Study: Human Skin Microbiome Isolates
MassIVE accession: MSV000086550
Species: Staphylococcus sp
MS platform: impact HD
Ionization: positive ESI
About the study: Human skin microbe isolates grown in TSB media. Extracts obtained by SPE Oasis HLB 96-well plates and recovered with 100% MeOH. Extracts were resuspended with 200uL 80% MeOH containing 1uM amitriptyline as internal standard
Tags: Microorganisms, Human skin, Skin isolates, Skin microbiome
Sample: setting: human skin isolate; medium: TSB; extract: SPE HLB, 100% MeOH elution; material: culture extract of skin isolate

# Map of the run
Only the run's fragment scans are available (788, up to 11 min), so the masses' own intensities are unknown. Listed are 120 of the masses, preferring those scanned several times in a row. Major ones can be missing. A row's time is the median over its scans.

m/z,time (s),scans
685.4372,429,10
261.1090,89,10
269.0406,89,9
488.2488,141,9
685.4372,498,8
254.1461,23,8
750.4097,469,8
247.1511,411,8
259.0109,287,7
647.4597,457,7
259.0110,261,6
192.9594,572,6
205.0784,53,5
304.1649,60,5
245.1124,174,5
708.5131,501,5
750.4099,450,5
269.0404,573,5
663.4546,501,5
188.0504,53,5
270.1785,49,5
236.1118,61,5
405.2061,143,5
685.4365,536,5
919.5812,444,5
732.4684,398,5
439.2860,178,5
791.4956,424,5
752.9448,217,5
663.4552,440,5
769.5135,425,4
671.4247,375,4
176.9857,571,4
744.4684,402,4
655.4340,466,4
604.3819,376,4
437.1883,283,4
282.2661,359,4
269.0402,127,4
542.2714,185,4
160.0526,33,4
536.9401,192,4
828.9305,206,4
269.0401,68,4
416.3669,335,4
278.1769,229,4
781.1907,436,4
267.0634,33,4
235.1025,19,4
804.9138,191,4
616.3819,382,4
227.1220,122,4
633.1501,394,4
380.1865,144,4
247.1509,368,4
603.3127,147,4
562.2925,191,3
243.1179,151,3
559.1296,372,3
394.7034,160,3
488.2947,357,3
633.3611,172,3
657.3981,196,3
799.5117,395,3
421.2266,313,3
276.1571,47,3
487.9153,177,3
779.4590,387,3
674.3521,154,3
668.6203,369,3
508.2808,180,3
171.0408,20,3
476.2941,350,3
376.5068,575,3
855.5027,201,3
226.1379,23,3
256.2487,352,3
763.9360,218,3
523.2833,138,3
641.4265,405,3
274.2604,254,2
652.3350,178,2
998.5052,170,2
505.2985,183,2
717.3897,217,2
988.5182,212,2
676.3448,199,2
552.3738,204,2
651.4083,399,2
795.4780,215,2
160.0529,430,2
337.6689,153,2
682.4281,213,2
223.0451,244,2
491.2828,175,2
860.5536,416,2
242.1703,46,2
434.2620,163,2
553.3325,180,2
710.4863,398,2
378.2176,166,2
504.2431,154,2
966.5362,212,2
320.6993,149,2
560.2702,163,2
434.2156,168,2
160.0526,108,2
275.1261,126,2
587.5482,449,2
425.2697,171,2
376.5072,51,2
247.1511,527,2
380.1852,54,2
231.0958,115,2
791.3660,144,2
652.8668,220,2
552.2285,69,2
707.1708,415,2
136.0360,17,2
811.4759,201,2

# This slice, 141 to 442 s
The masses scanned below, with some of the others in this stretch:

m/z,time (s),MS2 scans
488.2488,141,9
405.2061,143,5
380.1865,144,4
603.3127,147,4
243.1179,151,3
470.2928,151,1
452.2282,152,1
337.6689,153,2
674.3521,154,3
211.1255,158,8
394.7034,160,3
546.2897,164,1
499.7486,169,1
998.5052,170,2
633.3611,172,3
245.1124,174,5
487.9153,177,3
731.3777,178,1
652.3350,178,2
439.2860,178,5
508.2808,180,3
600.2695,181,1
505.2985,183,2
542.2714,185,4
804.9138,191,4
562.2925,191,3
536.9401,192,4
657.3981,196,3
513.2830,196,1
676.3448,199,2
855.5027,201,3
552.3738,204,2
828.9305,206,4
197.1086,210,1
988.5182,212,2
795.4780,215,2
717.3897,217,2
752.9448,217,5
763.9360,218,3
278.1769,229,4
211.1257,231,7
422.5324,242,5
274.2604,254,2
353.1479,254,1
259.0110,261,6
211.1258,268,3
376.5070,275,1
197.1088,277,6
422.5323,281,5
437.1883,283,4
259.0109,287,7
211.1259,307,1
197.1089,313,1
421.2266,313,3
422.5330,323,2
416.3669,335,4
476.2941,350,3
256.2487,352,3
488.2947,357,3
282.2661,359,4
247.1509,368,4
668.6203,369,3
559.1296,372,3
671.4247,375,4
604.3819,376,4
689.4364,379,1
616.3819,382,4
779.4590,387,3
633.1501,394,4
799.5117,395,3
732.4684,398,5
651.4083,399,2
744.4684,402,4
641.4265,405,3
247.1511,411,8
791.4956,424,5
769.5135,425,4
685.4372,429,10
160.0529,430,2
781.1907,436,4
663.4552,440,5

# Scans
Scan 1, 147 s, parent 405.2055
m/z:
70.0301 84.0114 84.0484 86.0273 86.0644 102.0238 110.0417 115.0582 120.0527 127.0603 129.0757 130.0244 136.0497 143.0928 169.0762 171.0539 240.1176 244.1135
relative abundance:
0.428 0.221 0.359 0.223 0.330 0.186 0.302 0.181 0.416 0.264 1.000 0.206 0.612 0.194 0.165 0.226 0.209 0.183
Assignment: Small ions: 143.0928 C5H11N4O+. No confident formula. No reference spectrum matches.

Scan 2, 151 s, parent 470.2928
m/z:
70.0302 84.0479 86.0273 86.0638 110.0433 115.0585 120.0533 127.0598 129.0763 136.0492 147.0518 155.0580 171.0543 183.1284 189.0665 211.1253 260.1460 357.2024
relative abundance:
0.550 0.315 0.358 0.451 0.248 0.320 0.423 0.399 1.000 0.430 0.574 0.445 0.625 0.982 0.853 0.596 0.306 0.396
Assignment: No confident formula. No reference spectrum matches.

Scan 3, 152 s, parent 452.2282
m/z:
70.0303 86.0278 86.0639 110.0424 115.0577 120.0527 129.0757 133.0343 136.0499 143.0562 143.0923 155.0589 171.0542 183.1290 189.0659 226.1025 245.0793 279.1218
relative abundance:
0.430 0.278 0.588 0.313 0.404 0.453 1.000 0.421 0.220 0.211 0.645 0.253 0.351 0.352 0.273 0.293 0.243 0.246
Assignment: Small ions: 143.0923 C5H11N4O+. No confident formula. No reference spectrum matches.

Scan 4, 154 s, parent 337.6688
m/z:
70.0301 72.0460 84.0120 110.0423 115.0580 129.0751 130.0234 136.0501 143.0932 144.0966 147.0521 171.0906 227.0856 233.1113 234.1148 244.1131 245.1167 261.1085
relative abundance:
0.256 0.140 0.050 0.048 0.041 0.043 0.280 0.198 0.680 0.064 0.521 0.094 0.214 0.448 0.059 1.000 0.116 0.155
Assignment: Small ions: 136.0501 C6H6N3O+. No confident formula. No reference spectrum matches.

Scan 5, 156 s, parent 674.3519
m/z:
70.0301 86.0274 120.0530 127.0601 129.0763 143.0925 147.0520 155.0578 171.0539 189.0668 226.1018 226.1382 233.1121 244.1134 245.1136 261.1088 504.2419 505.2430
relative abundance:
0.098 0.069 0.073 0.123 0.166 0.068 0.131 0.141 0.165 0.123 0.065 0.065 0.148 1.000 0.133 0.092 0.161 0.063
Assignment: Small ions: 143.0925 C5H11N4O+. No confident formula. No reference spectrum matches.

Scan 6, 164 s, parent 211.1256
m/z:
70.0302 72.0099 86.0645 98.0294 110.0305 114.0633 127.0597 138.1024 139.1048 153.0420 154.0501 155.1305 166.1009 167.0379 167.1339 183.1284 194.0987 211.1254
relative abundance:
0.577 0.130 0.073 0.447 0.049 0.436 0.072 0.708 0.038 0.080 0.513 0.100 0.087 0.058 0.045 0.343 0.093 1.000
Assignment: Losses from the precursor: NH3 to 194.0987. No confident formula. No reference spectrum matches.

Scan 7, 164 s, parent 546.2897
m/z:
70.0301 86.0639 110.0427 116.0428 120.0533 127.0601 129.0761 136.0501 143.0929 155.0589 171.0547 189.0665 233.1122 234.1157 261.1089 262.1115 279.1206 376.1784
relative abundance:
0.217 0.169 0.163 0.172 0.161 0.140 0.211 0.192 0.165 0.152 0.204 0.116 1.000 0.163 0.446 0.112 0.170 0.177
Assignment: Small ions: 143.0929 C5H11N4O+, 136.0501 C6H6N3O+. No confident formula. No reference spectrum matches.

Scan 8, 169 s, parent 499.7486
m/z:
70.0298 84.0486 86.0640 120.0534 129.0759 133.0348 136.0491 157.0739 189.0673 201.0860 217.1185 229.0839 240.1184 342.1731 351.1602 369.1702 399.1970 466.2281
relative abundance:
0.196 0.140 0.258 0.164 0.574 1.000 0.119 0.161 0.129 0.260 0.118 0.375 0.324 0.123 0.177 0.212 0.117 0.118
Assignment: No confident formula. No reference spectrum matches.

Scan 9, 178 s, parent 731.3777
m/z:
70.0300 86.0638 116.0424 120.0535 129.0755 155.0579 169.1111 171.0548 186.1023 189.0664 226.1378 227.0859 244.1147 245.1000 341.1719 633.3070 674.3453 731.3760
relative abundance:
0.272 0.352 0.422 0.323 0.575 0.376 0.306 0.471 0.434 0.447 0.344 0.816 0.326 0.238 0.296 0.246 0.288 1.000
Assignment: No confident formula. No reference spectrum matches.

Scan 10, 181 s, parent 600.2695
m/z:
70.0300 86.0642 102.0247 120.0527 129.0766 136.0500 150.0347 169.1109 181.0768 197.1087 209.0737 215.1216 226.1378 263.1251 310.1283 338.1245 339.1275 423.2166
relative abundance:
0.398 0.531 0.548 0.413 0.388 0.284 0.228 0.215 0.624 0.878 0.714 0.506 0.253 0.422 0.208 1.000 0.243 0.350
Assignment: Small ions: 136.0500 C6H6N3O+. No confident formula. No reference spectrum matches.

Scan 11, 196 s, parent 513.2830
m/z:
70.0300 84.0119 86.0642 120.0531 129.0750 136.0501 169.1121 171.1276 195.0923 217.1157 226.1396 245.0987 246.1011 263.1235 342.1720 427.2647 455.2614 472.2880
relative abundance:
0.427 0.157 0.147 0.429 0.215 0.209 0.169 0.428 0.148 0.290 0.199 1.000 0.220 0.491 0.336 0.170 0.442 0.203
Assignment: Small ions: 136.0501 C6H6N3O+. No confident formula. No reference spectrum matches.

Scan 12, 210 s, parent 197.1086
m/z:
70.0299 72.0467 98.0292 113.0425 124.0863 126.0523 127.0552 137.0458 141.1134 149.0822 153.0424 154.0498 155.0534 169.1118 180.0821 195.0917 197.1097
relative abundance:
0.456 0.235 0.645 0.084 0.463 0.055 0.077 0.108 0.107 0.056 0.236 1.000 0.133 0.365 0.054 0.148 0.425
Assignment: No confident formula. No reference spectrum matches.

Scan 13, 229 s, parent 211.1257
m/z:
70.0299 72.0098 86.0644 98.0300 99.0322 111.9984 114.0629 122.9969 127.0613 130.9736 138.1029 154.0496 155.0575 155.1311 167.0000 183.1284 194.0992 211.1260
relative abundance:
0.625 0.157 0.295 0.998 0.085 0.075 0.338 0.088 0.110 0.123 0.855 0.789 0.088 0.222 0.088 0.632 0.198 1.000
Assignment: Losses from the precursor: NH3 to 194.0992. No confident formula. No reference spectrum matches.

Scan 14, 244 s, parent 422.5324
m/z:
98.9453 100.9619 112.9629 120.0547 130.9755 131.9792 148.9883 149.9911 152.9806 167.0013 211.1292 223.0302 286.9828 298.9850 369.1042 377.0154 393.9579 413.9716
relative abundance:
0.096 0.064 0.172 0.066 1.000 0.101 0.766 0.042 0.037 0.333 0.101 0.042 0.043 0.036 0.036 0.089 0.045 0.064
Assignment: Likely inorganic or metal-containing ion.

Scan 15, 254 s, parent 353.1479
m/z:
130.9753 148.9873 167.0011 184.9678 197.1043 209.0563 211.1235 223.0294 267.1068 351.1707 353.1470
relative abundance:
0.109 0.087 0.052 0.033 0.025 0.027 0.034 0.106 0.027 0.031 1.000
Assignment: Best ion formula, uncertain: C18H22N2NaO4+. This scan alone may not settle the call.

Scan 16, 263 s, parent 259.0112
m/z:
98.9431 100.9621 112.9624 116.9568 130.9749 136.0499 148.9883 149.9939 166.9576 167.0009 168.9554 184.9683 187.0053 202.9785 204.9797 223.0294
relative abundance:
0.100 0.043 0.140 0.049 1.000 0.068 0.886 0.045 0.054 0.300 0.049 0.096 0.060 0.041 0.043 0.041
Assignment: Likely inorganic or metal-containing ion. This scan alone may not settle the call.

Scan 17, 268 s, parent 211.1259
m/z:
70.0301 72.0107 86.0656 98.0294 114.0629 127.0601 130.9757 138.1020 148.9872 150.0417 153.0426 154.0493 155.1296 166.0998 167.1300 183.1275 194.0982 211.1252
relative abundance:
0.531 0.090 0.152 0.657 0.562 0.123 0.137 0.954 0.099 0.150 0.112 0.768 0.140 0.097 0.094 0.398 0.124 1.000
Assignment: Losses from the precursor: NH3 to 194.0982. No confident formula. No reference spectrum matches.

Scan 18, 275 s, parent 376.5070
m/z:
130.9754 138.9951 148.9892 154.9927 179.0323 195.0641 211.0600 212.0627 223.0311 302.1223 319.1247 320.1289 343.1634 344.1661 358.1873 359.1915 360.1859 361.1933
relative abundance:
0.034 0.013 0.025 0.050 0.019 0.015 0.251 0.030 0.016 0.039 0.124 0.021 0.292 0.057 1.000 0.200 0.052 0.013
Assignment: Likely inorganic or metal-containing ion. This scan alone may not settle the call.

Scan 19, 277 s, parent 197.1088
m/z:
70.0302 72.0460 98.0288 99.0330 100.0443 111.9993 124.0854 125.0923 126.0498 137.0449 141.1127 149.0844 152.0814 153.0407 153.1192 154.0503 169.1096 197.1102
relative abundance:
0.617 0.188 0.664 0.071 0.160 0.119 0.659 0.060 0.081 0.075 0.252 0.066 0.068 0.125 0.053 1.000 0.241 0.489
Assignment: No confident formula. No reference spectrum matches.

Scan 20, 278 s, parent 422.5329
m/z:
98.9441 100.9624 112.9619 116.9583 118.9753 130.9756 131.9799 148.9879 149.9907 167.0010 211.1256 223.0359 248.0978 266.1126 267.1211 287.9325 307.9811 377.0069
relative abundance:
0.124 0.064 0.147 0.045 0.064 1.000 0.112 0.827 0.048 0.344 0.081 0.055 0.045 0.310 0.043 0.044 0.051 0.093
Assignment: Likely inorganic or metal-containing ion. This scan alone may not settle the call.

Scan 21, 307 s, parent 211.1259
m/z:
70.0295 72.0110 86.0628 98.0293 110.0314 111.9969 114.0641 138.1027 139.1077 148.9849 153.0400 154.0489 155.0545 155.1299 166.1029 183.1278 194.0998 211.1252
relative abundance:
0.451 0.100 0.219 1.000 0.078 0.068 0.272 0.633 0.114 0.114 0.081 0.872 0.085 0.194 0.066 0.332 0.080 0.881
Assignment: No confident formula. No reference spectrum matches.

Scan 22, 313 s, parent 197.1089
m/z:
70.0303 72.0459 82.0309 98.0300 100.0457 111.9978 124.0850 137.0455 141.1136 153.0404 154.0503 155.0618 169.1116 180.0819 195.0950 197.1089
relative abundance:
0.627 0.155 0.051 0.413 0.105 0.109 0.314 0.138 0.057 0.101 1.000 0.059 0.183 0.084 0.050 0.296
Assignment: No confident formula. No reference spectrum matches.

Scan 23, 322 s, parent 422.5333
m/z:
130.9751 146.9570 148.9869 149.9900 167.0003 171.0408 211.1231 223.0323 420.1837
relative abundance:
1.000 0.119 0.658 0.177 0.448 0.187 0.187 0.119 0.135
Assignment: Likely inorganic or metal-containing ion.

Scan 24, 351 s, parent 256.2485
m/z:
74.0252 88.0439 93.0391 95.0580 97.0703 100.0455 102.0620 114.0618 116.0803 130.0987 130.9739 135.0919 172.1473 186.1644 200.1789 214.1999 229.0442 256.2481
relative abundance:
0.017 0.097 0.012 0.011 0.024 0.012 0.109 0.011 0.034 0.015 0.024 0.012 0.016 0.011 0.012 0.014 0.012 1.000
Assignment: Losses from the precursor: C3H6 to 214.1999. No confident formula. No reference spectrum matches.

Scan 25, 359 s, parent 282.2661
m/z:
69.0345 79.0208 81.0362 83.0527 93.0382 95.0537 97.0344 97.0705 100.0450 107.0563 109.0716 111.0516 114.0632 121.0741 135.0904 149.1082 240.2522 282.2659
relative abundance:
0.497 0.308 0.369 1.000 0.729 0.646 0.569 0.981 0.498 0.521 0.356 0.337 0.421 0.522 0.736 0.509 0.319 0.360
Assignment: No confident formula. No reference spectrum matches.

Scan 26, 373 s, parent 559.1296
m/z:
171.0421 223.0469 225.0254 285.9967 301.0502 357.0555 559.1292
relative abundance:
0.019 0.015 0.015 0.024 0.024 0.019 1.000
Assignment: Best ion formula, uncertain: C26H25ClN6NaO3S+. This scan alone may not settle the call.
Chance of each structure for C26H25ClN6O3S [M+Na]+:
N#CCCN(C1CCCC1)S(=O)(=O)c1ccc(Nc2ncc3c(n2)-c2ccc(Cl)cc2NC(=O)C3)cc1 (8%)
[C-]#[N+]CCN(C1CCCC1)S(=O)(=O)c1ccc(Nc2ncc3c(n2)-c2ccc(Cl)cc2NC(=O)C3)cc1 (3%)
not listed (89%)

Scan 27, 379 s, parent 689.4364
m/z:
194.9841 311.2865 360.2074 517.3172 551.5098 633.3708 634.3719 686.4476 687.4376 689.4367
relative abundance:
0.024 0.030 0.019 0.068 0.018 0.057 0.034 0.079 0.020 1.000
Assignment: Best ion formula, uncertain: C34H67NaO10P+. This scan alone may not settle the call.

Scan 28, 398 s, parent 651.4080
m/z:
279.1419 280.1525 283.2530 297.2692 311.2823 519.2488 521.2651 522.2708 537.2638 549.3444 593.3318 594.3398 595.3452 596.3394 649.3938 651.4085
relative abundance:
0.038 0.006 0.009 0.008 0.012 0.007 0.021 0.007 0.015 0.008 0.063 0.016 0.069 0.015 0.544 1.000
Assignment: Best ion formula, uncertain: C34H60NaO10+. This scan alone may not settle the call.

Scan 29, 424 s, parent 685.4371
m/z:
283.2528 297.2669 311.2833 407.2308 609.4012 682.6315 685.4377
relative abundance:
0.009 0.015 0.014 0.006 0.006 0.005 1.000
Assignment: Best ion formula, uncertain: C37H67O7P2+. This scan alone may not settle the call.

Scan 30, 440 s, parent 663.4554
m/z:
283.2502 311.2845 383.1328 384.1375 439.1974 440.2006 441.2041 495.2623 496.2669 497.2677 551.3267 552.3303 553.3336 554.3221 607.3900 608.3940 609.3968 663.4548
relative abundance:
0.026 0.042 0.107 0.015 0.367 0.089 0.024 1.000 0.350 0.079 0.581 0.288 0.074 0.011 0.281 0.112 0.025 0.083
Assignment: Composition C42H64O4P+; not identified further. This scan alone may not settle the call.

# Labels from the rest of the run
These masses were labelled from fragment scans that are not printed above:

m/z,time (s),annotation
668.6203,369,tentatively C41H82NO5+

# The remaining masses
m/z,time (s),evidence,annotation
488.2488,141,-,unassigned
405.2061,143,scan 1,unassigned
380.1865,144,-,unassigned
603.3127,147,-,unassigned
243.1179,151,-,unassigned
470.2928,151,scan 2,unassigned
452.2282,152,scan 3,unassigned
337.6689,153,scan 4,unassigned
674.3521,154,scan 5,unassigned
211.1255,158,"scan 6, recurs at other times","unassigned (perhaps background, or a peak's tail)"
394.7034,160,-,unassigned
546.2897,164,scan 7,unassigned
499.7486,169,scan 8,unassigned
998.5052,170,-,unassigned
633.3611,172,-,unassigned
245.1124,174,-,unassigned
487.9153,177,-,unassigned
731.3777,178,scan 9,unassigned
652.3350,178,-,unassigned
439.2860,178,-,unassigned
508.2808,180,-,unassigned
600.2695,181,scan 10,unassigned
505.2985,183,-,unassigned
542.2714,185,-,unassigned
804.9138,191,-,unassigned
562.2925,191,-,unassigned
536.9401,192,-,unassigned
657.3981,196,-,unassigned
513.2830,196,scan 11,unassigned
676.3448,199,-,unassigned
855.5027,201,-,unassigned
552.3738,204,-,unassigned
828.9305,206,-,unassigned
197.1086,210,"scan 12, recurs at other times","unassigned (perhaps background, or a peak's tail)"
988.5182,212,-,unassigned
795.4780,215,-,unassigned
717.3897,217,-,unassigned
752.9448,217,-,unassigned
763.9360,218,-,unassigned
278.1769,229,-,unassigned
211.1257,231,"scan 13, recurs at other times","unassigned (perhaps background, or a peak's tail)"
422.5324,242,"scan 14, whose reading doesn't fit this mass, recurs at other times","unassigned (perhaps background, or a peak's tail)"
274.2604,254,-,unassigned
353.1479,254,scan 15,tentatively C18H22N2NaO4+
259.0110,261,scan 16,probably an inorganic or metal-containing ion
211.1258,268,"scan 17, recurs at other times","unassigned (perhaps background, or a peak's tail)"
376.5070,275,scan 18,probably an inorganic or metal-containing ion
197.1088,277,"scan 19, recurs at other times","unassigned (perhaps background, or a peak's tail)"
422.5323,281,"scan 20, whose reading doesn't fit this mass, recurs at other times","unassigned (perhaps background, or a peak's tail)"
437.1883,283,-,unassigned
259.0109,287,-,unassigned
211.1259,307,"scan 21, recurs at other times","unassigned (perhaps background, or a peak's tail)"
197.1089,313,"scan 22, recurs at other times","unassigned (perhaps background, or a peak's tail)"
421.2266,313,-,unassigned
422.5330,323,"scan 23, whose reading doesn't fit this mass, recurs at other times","unassigned (perhaps background, or a peak's tail)"
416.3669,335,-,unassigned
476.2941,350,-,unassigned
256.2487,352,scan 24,unassigned
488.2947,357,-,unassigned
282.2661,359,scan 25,unassigned
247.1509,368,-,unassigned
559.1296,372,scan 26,tentatively C26H25ClN6NaO3S+
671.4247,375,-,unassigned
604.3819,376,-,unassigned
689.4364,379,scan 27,tentatively C34H67NaO10P+
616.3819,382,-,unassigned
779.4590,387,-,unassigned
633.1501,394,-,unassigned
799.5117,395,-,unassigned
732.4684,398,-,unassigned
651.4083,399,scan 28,tentatively C34H60NaO10+
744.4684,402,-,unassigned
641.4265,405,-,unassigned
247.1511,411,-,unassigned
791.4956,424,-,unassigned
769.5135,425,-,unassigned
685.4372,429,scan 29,tentatively C37H67O7P2+
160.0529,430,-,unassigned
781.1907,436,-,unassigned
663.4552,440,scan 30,probably C42H64O4P+